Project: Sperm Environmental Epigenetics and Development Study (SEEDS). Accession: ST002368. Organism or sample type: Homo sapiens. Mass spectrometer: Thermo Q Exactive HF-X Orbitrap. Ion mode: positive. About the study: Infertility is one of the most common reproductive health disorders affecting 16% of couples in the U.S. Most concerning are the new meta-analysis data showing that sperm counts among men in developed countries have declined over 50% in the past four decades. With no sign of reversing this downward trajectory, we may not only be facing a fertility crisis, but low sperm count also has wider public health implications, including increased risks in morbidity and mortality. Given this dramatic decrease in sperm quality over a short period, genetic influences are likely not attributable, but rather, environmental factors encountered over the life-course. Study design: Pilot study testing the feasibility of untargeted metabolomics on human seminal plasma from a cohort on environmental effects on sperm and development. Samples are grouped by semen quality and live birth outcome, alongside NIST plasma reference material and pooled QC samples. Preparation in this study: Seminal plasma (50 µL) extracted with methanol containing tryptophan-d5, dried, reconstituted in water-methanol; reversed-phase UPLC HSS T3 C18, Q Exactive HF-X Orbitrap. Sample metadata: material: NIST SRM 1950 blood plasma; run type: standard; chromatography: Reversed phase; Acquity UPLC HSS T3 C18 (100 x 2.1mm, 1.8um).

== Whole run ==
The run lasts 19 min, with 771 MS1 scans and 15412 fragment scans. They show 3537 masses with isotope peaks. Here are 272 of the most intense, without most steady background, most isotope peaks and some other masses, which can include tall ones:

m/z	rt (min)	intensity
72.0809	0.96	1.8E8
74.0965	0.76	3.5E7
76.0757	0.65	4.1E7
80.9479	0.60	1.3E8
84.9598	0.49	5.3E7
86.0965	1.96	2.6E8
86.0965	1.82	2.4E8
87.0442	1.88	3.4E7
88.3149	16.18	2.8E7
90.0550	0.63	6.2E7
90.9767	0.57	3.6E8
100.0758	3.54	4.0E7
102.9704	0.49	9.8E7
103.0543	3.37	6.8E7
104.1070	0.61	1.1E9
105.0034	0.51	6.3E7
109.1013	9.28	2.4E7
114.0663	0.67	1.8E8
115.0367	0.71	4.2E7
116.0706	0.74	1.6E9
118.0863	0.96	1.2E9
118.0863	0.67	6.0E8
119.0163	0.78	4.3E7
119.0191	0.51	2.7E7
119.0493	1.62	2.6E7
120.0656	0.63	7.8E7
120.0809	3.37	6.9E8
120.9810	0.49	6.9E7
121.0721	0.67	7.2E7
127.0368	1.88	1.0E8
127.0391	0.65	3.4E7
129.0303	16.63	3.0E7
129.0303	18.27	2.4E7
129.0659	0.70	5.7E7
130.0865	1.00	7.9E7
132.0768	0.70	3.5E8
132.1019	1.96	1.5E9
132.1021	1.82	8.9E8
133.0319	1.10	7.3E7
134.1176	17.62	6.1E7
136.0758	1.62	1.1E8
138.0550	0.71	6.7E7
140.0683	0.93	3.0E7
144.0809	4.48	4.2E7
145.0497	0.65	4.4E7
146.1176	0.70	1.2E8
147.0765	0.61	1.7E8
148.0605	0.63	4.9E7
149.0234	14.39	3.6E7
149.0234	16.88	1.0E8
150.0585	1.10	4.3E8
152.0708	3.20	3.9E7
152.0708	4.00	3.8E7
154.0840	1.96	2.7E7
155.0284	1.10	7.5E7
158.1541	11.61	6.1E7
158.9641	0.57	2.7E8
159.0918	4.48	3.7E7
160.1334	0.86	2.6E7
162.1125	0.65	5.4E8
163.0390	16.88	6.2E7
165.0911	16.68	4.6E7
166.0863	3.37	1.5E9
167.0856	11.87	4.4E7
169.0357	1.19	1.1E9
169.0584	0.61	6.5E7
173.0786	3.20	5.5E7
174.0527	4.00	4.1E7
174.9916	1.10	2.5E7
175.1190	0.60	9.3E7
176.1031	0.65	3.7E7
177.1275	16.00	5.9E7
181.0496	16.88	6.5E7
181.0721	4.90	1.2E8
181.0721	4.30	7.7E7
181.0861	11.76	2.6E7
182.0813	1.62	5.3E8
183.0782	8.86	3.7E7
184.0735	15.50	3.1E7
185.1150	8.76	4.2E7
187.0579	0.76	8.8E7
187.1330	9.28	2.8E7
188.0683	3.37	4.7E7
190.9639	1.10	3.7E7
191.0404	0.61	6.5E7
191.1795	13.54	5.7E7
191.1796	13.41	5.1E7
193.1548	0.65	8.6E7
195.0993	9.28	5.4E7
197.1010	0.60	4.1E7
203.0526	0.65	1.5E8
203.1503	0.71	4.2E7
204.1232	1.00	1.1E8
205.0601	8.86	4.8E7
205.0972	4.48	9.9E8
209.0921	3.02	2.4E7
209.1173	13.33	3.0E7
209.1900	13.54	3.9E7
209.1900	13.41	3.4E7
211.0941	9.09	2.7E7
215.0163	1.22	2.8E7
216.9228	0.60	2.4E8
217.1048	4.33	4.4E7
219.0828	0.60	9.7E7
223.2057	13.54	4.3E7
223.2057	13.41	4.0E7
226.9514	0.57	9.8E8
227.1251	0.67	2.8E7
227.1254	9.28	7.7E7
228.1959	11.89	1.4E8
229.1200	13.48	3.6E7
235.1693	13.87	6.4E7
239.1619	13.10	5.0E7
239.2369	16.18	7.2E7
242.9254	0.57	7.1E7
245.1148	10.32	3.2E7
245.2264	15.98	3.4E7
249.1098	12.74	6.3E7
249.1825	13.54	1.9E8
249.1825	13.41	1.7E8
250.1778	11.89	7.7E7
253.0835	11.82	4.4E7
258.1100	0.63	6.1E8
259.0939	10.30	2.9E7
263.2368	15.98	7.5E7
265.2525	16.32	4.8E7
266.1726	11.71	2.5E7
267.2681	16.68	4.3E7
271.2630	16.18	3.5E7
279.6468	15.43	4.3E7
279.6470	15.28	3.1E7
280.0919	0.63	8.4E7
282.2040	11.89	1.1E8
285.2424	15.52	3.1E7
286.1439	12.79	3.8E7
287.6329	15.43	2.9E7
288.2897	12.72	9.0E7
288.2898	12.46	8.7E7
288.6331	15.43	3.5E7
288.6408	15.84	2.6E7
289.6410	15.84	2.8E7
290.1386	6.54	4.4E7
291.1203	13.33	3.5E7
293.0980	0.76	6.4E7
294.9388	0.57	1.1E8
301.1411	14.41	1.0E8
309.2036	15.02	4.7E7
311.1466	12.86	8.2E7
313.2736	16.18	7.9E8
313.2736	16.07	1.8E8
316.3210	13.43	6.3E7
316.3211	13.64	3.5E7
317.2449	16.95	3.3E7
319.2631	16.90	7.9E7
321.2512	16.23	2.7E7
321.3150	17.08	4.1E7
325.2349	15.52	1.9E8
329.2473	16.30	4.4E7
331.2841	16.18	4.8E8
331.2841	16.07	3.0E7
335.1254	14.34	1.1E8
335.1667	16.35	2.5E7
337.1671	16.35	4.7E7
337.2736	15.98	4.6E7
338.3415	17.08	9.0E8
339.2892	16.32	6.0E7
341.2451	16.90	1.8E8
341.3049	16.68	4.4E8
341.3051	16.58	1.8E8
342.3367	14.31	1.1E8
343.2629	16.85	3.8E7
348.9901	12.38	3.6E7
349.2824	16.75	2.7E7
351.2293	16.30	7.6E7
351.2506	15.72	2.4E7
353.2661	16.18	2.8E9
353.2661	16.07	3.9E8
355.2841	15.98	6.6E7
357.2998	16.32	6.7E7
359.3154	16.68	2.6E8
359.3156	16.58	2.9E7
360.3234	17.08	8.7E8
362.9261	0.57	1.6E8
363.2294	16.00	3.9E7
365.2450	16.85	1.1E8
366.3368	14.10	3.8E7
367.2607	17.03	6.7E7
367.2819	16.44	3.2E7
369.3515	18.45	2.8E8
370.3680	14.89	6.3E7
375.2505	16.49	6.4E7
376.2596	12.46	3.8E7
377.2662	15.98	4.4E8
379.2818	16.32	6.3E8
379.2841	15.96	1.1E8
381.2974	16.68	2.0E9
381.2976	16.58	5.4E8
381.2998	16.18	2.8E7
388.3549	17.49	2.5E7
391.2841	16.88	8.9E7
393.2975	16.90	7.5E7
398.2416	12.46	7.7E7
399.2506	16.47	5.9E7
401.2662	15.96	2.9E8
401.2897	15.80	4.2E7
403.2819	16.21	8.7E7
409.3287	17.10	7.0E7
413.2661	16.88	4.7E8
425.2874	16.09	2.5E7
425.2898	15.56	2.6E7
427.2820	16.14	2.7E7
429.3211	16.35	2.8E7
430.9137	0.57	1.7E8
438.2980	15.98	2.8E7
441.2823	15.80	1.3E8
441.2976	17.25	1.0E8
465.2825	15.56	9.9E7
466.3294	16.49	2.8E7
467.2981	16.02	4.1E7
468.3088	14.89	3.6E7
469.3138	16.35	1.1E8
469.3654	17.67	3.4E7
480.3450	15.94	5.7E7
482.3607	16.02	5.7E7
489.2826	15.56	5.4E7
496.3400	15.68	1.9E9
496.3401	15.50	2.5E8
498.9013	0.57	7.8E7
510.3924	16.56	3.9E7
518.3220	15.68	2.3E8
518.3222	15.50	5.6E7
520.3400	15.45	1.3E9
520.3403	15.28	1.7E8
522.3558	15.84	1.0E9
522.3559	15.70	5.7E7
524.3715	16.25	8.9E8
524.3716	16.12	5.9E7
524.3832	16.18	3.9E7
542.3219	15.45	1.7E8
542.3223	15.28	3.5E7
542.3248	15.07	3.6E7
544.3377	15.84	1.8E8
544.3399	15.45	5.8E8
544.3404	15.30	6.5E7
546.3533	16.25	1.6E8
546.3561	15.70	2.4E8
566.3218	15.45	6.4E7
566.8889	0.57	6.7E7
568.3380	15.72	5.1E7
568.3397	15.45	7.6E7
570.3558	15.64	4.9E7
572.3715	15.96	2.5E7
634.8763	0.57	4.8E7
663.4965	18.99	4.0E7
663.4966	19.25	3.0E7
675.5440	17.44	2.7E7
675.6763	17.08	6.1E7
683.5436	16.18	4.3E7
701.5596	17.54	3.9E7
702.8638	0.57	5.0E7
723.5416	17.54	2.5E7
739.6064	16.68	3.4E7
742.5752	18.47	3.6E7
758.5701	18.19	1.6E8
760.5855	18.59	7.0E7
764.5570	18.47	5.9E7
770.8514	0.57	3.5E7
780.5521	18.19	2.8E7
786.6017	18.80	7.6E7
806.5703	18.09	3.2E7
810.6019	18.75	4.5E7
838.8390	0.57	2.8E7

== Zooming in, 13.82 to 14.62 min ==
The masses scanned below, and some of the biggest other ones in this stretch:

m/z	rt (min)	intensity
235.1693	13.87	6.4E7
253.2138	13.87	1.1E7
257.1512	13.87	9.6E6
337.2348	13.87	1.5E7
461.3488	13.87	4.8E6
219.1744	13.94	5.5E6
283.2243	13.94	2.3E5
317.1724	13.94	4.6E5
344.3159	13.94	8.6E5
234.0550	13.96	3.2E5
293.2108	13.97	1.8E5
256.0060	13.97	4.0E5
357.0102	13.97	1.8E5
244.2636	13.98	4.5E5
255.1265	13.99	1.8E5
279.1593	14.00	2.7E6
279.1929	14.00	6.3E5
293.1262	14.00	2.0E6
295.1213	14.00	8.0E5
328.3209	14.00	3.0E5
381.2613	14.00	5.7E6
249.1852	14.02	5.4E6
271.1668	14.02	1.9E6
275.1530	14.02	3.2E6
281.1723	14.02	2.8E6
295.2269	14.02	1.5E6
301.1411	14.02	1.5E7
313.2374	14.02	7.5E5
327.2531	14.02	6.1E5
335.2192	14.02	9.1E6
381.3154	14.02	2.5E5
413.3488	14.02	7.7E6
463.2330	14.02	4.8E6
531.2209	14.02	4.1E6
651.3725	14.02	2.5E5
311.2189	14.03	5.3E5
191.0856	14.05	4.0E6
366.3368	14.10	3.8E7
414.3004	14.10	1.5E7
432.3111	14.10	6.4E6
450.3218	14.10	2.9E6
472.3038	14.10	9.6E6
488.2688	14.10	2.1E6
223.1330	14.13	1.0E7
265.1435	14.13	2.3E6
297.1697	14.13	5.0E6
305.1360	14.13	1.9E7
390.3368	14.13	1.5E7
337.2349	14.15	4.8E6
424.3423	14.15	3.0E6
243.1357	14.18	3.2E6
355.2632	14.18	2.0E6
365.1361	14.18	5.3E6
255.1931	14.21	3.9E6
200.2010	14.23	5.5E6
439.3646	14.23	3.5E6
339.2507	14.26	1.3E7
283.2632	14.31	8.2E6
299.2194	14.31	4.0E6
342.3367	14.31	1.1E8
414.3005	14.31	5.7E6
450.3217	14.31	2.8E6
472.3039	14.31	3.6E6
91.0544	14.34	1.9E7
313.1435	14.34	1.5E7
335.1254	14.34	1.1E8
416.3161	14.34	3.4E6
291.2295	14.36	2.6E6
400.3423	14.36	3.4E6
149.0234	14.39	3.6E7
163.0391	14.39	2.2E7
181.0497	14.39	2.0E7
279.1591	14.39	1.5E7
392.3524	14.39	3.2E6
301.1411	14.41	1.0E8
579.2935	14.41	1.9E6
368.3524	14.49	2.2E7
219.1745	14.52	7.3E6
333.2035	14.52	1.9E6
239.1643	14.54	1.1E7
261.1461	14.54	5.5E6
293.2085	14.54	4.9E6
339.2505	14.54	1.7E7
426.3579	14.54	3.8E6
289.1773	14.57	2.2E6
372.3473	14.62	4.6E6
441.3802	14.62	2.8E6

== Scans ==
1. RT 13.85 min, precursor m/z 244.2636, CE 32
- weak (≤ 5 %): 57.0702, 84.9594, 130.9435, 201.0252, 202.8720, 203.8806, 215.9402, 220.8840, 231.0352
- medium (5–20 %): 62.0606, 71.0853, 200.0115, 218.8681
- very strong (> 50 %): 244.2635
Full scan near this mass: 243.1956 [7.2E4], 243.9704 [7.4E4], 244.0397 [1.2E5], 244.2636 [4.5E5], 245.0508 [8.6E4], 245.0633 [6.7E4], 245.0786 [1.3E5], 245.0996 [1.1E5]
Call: Assigned ions: 71.0853 C5H11+, 62.0606 C2H8NO+, 57.0702 C4H9+. Ion C15H34NO+, likely [M+H]+ of C15H33NO; structure open.

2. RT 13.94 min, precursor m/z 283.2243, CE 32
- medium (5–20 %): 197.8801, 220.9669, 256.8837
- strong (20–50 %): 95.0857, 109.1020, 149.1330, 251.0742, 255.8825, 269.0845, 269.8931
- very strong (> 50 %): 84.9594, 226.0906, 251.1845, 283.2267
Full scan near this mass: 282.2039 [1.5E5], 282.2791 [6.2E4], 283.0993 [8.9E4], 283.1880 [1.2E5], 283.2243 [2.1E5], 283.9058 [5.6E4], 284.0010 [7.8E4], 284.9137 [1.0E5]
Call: Unassigned. The spectrum may be mixed.

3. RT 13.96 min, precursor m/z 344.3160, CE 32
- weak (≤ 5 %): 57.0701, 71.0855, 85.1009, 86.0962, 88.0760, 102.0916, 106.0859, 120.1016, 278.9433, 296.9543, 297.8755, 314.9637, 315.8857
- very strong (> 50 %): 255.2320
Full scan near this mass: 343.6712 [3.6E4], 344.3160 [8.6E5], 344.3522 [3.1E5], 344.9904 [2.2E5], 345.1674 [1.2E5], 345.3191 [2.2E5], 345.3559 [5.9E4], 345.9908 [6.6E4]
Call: Ion formula C20H42NO3+; adduct and structure open. (p = 0.98)

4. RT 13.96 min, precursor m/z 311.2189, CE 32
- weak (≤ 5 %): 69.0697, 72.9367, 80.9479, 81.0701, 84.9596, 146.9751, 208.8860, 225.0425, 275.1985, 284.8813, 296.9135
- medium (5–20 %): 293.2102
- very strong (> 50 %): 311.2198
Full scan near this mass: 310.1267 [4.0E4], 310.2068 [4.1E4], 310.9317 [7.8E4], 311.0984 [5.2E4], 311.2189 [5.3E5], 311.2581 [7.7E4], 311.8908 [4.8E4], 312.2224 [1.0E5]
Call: Losses from the precursor: 2 H2O to 275.1985. Low-mass fragments fit 81.0701 C6H9+, 69.0697 C5H9+.

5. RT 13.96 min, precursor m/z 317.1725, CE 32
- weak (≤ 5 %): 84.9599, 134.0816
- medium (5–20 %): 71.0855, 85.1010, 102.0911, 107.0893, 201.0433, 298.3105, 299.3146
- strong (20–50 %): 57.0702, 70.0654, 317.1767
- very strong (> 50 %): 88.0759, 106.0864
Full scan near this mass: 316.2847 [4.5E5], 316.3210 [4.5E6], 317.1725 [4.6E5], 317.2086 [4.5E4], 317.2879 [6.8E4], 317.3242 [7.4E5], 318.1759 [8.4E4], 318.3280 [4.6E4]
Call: Low-mass fragments fit 106.0864 C4H12NO2+, 88.0759 C4H10NO+, 71.0855 C5H11+, 70.0654 C4H8N+, 57.0702 C4H9+. Possible markers: 70.0654 (proline immonium). The spectrum may be mixed.

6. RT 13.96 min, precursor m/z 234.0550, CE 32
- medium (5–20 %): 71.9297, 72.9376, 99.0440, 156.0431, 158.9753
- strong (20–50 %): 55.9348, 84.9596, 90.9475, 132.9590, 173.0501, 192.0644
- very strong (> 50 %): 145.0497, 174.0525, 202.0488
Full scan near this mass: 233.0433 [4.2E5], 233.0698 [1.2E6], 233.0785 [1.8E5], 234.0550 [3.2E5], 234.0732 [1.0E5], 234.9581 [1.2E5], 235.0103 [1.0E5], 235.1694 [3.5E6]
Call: Low-mass fragments fit 145.0497 C6H9O4+, 99.0440 C5H7O2+.

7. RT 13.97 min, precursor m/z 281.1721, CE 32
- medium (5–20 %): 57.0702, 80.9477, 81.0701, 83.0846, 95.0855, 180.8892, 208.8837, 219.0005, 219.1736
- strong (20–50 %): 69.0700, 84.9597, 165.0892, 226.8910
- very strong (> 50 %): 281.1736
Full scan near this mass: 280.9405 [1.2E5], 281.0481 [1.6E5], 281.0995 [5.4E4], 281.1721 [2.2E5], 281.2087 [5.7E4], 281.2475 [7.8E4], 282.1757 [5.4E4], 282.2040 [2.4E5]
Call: Ion formula C14H26NaO4+; adduct and structure open. Another ion of the same compound would help confirm this. The spectrum may be mixed.

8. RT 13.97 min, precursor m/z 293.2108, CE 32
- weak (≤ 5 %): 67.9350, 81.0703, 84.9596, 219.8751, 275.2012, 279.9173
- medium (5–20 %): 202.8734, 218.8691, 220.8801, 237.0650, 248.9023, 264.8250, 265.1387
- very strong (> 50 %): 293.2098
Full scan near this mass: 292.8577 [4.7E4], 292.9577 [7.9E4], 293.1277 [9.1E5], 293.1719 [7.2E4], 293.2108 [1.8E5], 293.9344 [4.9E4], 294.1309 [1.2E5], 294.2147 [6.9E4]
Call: Low-mass fragments fit 81.0703 C6H9+. The spectrum may be mixed.

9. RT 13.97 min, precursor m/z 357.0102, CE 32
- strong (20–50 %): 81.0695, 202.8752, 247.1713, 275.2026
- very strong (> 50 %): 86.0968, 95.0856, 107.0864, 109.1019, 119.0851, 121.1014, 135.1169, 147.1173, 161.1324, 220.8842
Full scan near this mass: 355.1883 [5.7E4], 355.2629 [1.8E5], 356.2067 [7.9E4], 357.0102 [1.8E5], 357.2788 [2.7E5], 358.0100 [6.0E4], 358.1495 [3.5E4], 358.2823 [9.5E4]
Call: Reads as inorganic or metal-containing ion. A better scan would help confirm this. (p = 0.78) The spectrum may be mixed.

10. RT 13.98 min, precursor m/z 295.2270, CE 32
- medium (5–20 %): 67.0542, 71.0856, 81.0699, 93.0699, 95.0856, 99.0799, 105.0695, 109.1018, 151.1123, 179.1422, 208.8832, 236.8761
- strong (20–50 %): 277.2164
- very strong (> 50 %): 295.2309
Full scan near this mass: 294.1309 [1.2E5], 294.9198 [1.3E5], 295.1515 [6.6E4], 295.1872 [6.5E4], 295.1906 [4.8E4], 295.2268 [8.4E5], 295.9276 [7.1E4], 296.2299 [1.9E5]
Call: Assigned ions: 277.2164 C18H29O2+, 99.0799 C6H11O+, 93.0699 C7H9+, 81.0699 C6H9+, 71.0856 C5H11+, 67.0542 C5H7+. [M+H]+ of C18H30O3. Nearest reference: FA 18:3;O; the fit is partial. (fatty acid)

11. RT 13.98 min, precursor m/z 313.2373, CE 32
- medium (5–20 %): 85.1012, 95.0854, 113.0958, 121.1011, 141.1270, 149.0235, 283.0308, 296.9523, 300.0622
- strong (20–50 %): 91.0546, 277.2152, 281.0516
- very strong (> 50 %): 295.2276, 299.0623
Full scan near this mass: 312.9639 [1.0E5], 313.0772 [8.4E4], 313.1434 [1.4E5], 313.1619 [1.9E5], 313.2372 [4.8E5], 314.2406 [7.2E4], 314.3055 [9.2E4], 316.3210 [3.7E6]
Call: Losses from the precursor: H2O to 295.2276, 2 H2O to 277.2152. Low-mass fragments fit 121.1011 C9H13+, 113.0958 C7H13O+, 95.0854 C7H11+, 91.0546 C7H7+, 85.1012 C6H13+. Possible markers: 91.0546 (benzyl or tropylium). The spectrum may be mixed.

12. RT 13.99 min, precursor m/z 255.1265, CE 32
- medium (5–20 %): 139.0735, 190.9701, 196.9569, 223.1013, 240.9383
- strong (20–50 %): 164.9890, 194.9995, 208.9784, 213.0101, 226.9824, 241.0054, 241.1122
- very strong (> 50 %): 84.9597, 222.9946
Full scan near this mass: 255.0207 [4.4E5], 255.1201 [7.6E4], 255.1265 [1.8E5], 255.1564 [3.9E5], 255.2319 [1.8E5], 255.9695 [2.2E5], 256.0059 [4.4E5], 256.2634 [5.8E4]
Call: Unassigned. The spectrum may be mixed.

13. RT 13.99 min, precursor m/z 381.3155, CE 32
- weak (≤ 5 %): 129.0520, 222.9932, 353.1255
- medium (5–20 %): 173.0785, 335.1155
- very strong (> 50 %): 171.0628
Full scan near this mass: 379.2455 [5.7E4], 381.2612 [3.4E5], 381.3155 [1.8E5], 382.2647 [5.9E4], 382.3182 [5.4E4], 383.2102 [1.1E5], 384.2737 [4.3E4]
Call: Ion formula C27H41O+; adduct and structure open. Another ion of the same compound would help confirm this. The spectrum may be mixed.

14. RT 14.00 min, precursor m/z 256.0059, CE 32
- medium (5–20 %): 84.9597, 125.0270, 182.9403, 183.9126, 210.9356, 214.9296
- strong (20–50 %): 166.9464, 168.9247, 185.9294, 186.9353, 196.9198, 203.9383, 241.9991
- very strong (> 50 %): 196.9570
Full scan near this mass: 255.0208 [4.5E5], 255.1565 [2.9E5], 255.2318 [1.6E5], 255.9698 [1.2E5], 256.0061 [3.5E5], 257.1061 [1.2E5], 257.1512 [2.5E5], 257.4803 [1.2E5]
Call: Reads as inorganic or metal-containing ion. (p = 0.80)

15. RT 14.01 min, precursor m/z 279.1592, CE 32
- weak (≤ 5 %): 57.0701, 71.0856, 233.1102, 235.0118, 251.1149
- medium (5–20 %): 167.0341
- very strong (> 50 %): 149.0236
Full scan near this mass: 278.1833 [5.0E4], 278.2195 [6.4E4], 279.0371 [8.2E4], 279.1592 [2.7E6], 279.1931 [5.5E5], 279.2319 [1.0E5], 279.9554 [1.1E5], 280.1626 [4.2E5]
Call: Assigned product ions: 167.0341 C8H7O4+, 149.0236 C8H5O3+, 71.0856 C5H11+. [M+H]+ of C16H22O4; a weak lead is MEHP, CCCCC(CC)COC(=O)c1ccccc1C(=O)O or something close to it. (p = 0.67). Class: Benzene and substituted derivatives.
Ranked candidates for C16H22O4 [M+H]+:
- MEHP, CCCCC(CC)COC(=O)c1ccccc1C(=O)O: 33%
- Octyl hydrogen phthalate, CCCCCCCCOC(=O)c1ccccc1C(=O)O: 4%
- not listed: 63%

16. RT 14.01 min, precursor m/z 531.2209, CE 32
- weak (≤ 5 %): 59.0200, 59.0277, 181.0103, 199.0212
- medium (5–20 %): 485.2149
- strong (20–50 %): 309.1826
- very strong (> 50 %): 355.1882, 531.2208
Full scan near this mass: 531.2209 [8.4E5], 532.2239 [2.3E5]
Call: Peaks explained: 485.2149 C25H34NaO8+, 355.1882 C20H28NaO4+, 309.1826 C19H26NaO2+. Ion C26H36NaO10+, likely [M+Na]+ of C26H36O10; structure open. (p = 0.88)

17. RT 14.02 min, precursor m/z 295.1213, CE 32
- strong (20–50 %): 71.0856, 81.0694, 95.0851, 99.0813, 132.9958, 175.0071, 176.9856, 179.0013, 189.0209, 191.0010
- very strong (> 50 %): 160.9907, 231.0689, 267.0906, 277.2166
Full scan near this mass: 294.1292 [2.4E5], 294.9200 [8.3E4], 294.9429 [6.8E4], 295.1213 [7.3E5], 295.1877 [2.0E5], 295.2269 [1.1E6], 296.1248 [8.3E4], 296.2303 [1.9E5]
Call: Losses from the precursor: C2H4 to 267.0906. Low-mass fragments fit 95.0851 C7H11+, 81.0694 C6H9+, 71.0856 C5H11+. The spectrum may be mixed.

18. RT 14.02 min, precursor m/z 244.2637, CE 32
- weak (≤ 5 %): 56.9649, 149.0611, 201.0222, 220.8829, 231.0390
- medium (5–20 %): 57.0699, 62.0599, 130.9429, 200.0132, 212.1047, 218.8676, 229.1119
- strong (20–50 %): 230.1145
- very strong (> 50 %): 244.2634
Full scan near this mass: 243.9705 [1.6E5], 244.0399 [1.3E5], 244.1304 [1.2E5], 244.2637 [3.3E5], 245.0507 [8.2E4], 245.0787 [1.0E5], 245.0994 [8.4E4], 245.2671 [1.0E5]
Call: Ion formula C15H34NO+; adduct and structure open. A better scan would help confirm this. The spectrum may be mixed.

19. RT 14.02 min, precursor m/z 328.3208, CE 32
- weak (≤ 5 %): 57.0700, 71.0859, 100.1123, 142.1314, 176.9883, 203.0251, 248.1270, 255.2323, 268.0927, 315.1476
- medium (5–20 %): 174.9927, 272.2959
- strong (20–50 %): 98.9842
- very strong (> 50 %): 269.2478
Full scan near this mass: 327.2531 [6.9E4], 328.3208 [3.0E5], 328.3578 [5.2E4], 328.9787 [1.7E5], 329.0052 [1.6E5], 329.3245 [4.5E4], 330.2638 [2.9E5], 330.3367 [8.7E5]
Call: Assigned ions: 272.2959 C17H38NO+, 269.2478 C17H33O2+. Ion formula probably C20H42NO2+. (p = 0.77) The spectrum may be mixed.
Ranked candidates for C20H42NO2 [M]+:
- trimethyl(2-pentadecanoyloxyethyl)azanium, CCCCCCCCCCCCCCC(=O)OCC[N+](C)(C)C: 20%
- not listed: 80%

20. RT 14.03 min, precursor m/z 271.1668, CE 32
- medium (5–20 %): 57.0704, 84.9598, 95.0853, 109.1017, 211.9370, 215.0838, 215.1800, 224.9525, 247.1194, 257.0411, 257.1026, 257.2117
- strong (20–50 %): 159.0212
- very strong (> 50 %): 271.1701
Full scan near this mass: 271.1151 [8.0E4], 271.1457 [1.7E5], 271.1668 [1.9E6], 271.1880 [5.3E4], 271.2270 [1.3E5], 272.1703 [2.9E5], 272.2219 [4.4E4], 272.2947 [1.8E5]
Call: Low-mass fragments fit 109.1017 C8H13+, 95.0853 C7H11+, 57.0704 C4H9+.

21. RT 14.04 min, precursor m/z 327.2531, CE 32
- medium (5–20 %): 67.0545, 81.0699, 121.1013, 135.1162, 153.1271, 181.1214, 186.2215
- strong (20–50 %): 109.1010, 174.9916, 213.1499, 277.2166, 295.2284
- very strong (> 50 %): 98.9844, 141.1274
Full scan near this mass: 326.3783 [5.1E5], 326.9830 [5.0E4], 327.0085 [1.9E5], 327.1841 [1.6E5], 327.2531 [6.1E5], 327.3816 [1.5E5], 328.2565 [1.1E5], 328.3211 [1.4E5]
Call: Assigned ions: 277.2166 C18H29O2+, 141.1274 C9H17O+, 109.1010 C8H13+. Ion formula probably C19H35O4+. (p = 0.53)

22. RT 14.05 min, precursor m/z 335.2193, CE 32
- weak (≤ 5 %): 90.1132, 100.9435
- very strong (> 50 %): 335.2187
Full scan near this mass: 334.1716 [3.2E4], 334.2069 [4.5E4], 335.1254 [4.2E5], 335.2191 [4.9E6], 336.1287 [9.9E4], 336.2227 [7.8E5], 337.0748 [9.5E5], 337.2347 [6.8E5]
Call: Ion formula probably C18H32NaO4+. A better scan would help confirm this.

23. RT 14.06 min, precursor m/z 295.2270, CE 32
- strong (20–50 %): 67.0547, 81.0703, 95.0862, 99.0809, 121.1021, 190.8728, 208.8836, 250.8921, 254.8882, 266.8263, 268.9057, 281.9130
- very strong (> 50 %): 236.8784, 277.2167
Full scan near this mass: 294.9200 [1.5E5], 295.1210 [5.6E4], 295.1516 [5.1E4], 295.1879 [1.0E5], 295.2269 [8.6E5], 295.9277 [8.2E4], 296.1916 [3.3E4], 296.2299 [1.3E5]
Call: Losses from the precursor: H2O to 277.2167. Low-mass fragments fit 99.0809 C6H11O+, 95.0862 C7H11+, 81.0703 C6H9+, 67.0547 C5H7+.

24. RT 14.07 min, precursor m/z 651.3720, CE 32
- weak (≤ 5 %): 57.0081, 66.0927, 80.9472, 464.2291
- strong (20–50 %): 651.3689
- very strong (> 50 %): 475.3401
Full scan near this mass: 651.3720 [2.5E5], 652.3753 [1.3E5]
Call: Losses from the precursor: C6H8O6 to 475.3401.

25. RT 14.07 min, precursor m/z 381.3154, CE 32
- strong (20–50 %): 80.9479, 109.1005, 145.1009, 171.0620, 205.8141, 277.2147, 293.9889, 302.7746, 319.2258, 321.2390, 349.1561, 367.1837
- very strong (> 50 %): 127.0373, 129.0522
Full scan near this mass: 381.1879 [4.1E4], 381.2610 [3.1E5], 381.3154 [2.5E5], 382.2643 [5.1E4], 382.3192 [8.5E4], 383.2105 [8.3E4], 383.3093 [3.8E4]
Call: Ion formula C27H41O+; adduct and structure open. Another ion of the same compound would help confirm this. The spectrum may be mixed.

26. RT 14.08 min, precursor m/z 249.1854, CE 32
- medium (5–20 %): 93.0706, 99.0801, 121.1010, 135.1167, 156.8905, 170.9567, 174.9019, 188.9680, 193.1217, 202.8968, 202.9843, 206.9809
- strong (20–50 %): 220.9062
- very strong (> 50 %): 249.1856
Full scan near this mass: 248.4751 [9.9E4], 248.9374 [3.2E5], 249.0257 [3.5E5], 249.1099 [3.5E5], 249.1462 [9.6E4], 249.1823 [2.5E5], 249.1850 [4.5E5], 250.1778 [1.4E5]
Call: Fragment formulas: 193.1217 C12H17O2+, 135.1167 C10H15+, 121.1010 C9H13+, 99.0801 C6H11O+. Ion formula probably C16H25O2+. The spectrum may be mixed.

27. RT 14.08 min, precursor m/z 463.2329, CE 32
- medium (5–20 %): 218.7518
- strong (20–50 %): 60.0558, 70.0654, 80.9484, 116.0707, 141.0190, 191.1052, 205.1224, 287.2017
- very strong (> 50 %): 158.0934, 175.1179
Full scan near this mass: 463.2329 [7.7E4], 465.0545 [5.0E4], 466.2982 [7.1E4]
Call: Losses from the precursor: C6H8O6 to 287.2017. Low-mass fragments fit 116.0707 C5H10NO2+, 70.0654 C4H8N+. Possible markers: 70.0654 (proline immonium).

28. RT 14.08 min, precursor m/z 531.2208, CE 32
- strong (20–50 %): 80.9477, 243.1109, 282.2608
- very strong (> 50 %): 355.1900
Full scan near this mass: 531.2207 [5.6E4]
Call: Ion formula probably C26H36NaO10+. (p = 0.81)

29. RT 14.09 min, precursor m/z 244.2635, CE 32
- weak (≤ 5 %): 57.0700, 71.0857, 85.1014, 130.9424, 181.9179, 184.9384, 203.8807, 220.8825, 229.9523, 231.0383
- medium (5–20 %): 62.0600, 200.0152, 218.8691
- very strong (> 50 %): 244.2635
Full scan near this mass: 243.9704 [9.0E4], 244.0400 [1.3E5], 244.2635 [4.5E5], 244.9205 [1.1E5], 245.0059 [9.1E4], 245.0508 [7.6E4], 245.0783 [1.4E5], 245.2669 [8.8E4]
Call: Assigned product ions: 71.0857 C5H11+, 62.0600 C2H8NO+, 57.0700 C4H9+. Ion C15H34NO+, likely [M+H]+ of C15H33NO; structure open.

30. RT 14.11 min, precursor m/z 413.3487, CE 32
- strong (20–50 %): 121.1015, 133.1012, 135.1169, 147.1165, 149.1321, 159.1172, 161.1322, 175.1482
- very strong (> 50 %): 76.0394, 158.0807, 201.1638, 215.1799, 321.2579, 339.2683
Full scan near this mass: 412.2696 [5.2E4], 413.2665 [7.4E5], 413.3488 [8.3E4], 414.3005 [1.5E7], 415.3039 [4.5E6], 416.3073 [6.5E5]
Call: Ion formula C22H45N4O3+; adduct and structure open. (p = 0.98) Class: Carboxylic acids and derivatives. A better scan would help confirm this. The spectrum may be mixed.

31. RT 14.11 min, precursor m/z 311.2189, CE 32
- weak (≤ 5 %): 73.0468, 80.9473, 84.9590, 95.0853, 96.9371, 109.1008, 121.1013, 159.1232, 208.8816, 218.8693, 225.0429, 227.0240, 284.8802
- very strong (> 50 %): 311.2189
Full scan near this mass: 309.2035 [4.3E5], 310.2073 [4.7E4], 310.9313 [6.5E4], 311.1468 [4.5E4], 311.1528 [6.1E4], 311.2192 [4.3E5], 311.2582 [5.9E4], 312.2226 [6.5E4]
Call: Ion formula probably C16H32NaO4+. A better scan would help confirm this.

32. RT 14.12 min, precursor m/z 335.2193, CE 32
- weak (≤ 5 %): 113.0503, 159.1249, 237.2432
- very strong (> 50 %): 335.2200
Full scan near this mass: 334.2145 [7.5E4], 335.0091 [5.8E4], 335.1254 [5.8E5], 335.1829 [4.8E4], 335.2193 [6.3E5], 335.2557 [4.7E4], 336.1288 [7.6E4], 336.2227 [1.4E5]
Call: Ion formula probably C18H32NaO4+. A better scan would help confirm this. The spectrum may be mixed.

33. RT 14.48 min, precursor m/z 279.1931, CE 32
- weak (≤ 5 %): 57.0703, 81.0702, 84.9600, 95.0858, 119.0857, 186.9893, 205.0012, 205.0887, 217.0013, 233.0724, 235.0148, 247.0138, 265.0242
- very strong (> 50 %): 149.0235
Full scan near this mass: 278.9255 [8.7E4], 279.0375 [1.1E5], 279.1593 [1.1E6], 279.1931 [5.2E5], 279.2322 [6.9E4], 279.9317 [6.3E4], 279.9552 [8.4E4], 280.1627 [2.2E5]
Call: Ion formula C15H28NaO3+; adduct and structure open. Another ion of the same compound would help confirm this. The spectrum may be mixed.

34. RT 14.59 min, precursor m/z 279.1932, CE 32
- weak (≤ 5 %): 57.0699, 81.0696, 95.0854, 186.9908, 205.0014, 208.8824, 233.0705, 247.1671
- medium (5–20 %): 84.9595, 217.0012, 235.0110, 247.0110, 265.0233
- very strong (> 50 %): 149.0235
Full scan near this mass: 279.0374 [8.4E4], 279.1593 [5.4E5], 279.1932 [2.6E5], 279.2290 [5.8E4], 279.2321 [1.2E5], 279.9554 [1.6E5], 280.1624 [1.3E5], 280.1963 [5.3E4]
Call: Ion formula C15H28NaO3+; adduct and structure open. Another ion of the same compound would help confirm this. The spectrum may be mixed.

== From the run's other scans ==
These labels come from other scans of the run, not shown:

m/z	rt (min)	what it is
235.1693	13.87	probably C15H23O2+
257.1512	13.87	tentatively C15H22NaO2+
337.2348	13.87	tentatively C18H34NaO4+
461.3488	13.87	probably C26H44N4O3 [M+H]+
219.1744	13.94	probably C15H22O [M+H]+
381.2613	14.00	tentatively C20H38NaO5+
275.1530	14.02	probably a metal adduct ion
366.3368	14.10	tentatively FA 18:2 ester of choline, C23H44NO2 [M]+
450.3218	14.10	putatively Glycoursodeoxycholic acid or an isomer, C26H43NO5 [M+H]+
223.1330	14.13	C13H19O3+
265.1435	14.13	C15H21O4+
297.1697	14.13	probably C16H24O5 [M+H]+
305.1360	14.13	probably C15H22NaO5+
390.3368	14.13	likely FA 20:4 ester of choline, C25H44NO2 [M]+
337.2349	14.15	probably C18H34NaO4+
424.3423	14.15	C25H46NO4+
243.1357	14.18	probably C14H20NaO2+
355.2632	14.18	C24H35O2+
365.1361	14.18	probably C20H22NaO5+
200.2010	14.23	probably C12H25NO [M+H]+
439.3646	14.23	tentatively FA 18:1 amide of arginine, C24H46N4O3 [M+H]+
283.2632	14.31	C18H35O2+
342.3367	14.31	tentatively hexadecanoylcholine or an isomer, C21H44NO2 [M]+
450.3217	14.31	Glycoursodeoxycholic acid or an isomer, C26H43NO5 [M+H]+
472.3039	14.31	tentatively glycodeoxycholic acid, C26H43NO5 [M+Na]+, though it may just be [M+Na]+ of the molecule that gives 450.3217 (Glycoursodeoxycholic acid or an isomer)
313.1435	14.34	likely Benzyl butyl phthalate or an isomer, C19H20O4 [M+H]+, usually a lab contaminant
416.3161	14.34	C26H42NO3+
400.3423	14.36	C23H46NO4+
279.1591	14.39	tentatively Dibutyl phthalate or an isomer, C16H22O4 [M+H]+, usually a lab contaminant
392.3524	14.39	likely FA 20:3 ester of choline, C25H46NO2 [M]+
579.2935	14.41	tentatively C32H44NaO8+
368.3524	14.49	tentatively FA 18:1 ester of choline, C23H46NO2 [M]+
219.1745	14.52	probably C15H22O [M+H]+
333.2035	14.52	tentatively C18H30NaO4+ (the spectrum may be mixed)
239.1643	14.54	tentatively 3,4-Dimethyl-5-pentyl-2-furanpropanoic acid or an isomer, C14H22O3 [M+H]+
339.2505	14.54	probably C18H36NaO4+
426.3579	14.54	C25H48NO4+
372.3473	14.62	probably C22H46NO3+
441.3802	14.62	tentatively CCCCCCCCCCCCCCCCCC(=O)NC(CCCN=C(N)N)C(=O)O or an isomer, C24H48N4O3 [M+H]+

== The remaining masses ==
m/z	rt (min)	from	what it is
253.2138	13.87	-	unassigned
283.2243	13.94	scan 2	unassigned
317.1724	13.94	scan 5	unassigned
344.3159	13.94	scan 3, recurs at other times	C20H42NO3+ (perhaps background, or a peak's tail)
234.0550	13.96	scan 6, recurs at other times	unassigned (perhaps background, or a peak's tail)
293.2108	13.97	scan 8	unassigned
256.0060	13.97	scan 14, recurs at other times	probably an inorganic or metal-containing ion (perhaps background, or a peak's tail)
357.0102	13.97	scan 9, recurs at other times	probably an inorganic or metal-containing ion (perhaps background, or a peak's tail)
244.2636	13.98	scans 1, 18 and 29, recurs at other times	probably C15H33NO [M+H]+ (perhaps background, or a peak's tail)
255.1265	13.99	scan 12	unassigned
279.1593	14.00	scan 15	tentatively MEHP or an isomer, C16H22O4 [M+H]+, usually a lab contaminant
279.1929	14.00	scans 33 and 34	probably C15H28NaO3+ (the spectrum may be mixed)
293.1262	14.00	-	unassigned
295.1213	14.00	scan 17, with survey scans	probably an isotope peak of 293.1262
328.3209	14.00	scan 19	tentatively C20H42NO2+ (the spectrum may be mixed)
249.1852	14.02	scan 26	tentatively C16H25O2+ (the spectrum may be mixed)
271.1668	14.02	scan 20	unassigned
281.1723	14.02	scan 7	probably C14H26NaO4+ (the spectrum may be mixed)
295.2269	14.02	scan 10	tentatively FA 18:3;O or an isomer, C18H30O3 [M+H]+
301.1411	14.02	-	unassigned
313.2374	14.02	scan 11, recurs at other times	unassigned (perhaps background, or a peak's tail)
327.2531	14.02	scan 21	tentatively C19H35O4+
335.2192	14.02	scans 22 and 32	tentatively C18H32NaO4+
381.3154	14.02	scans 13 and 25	probably C27H41O+ (the spectrum may be mixed)
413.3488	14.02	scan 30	probably C22H45N4O3+ (the spectrum may be mixed)
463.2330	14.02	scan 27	unassigned
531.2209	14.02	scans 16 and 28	probably C26H36O10 [M+Na]+
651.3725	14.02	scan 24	unassigned
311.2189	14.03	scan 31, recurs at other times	tentatively C16H32NaO4+ (perhaps background, or a peak's tail)
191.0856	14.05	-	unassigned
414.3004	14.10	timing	probably [M+H-2H2O]+ of the molecule that gives 450.3218 (putatively Glycoursodeoxycholic acid or an isomer)
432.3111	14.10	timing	probably [M+H-H2O]+ of the molecule that gives 450.3218 (putatively Glycoursodeoxycholic acid or an isomer)
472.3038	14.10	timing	probably [M+Na]+ of the molecule that gives 450.3218 (putatively Glycoursodeoxycholic acid or an isomer)
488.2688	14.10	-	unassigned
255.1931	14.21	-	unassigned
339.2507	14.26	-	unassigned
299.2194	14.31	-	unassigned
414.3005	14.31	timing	probably [M+H-2H2O]+ of the molecule that gives 450.3217 (Glycoursodeoxycholic acid or an isomer)
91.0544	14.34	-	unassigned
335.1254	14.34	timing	probably [M+Na]+ of the molecule that gives 313.1435 (likely Benzyl butyl phthalate or an isomer), usually a lab contaminant
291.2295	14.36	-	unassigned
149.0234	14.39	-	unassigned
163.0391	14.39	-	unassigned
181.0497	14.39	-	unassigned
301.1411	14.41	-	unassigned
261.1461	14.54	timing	probably [M+Na]+ of the molecule that gives 239.1643 (tentatively 3,4-Dimethyl-5-pentyl-2-furanpropanoic acid or an isomer)
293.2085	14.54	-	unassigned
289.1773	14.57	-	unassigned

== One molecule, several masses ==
- At 14.10 min, 4 masses probably come from one molecule, putatively Glycoursodeoxycholic acid or an isomer (C26H43NO5): 450.3218 [M+H]+, 472.3038 [M+Na]+, 432.3111 [M+H-H2O]+ and 414.3004 [M+H-2H2O]+.
- At 14.31 min, 2 masses probably come from one molecule, Glycoursodeoxycholic acid or an isomer (C26H43NO5): 450.3217 [M+H]+ and 414.3005 [M+H-2H2O]+.
- At 14.34 min, 2 masses probably come from one molecule, likely Benzyl butyl phthalate or an isomer (C19H20O4), usually a lab contaminant: 313.1435 [M+H]+ and 335.1254 [M+Na]+.
- At 14.54 min, 2 masses probably come from one molecule, tentatively 3,4-Dimethyl-5-pentyl-2-furanpropanoic acid or an isomer (C14H22O3): 239.1643 [M+H]+ and 261.1461 [M+Na]+.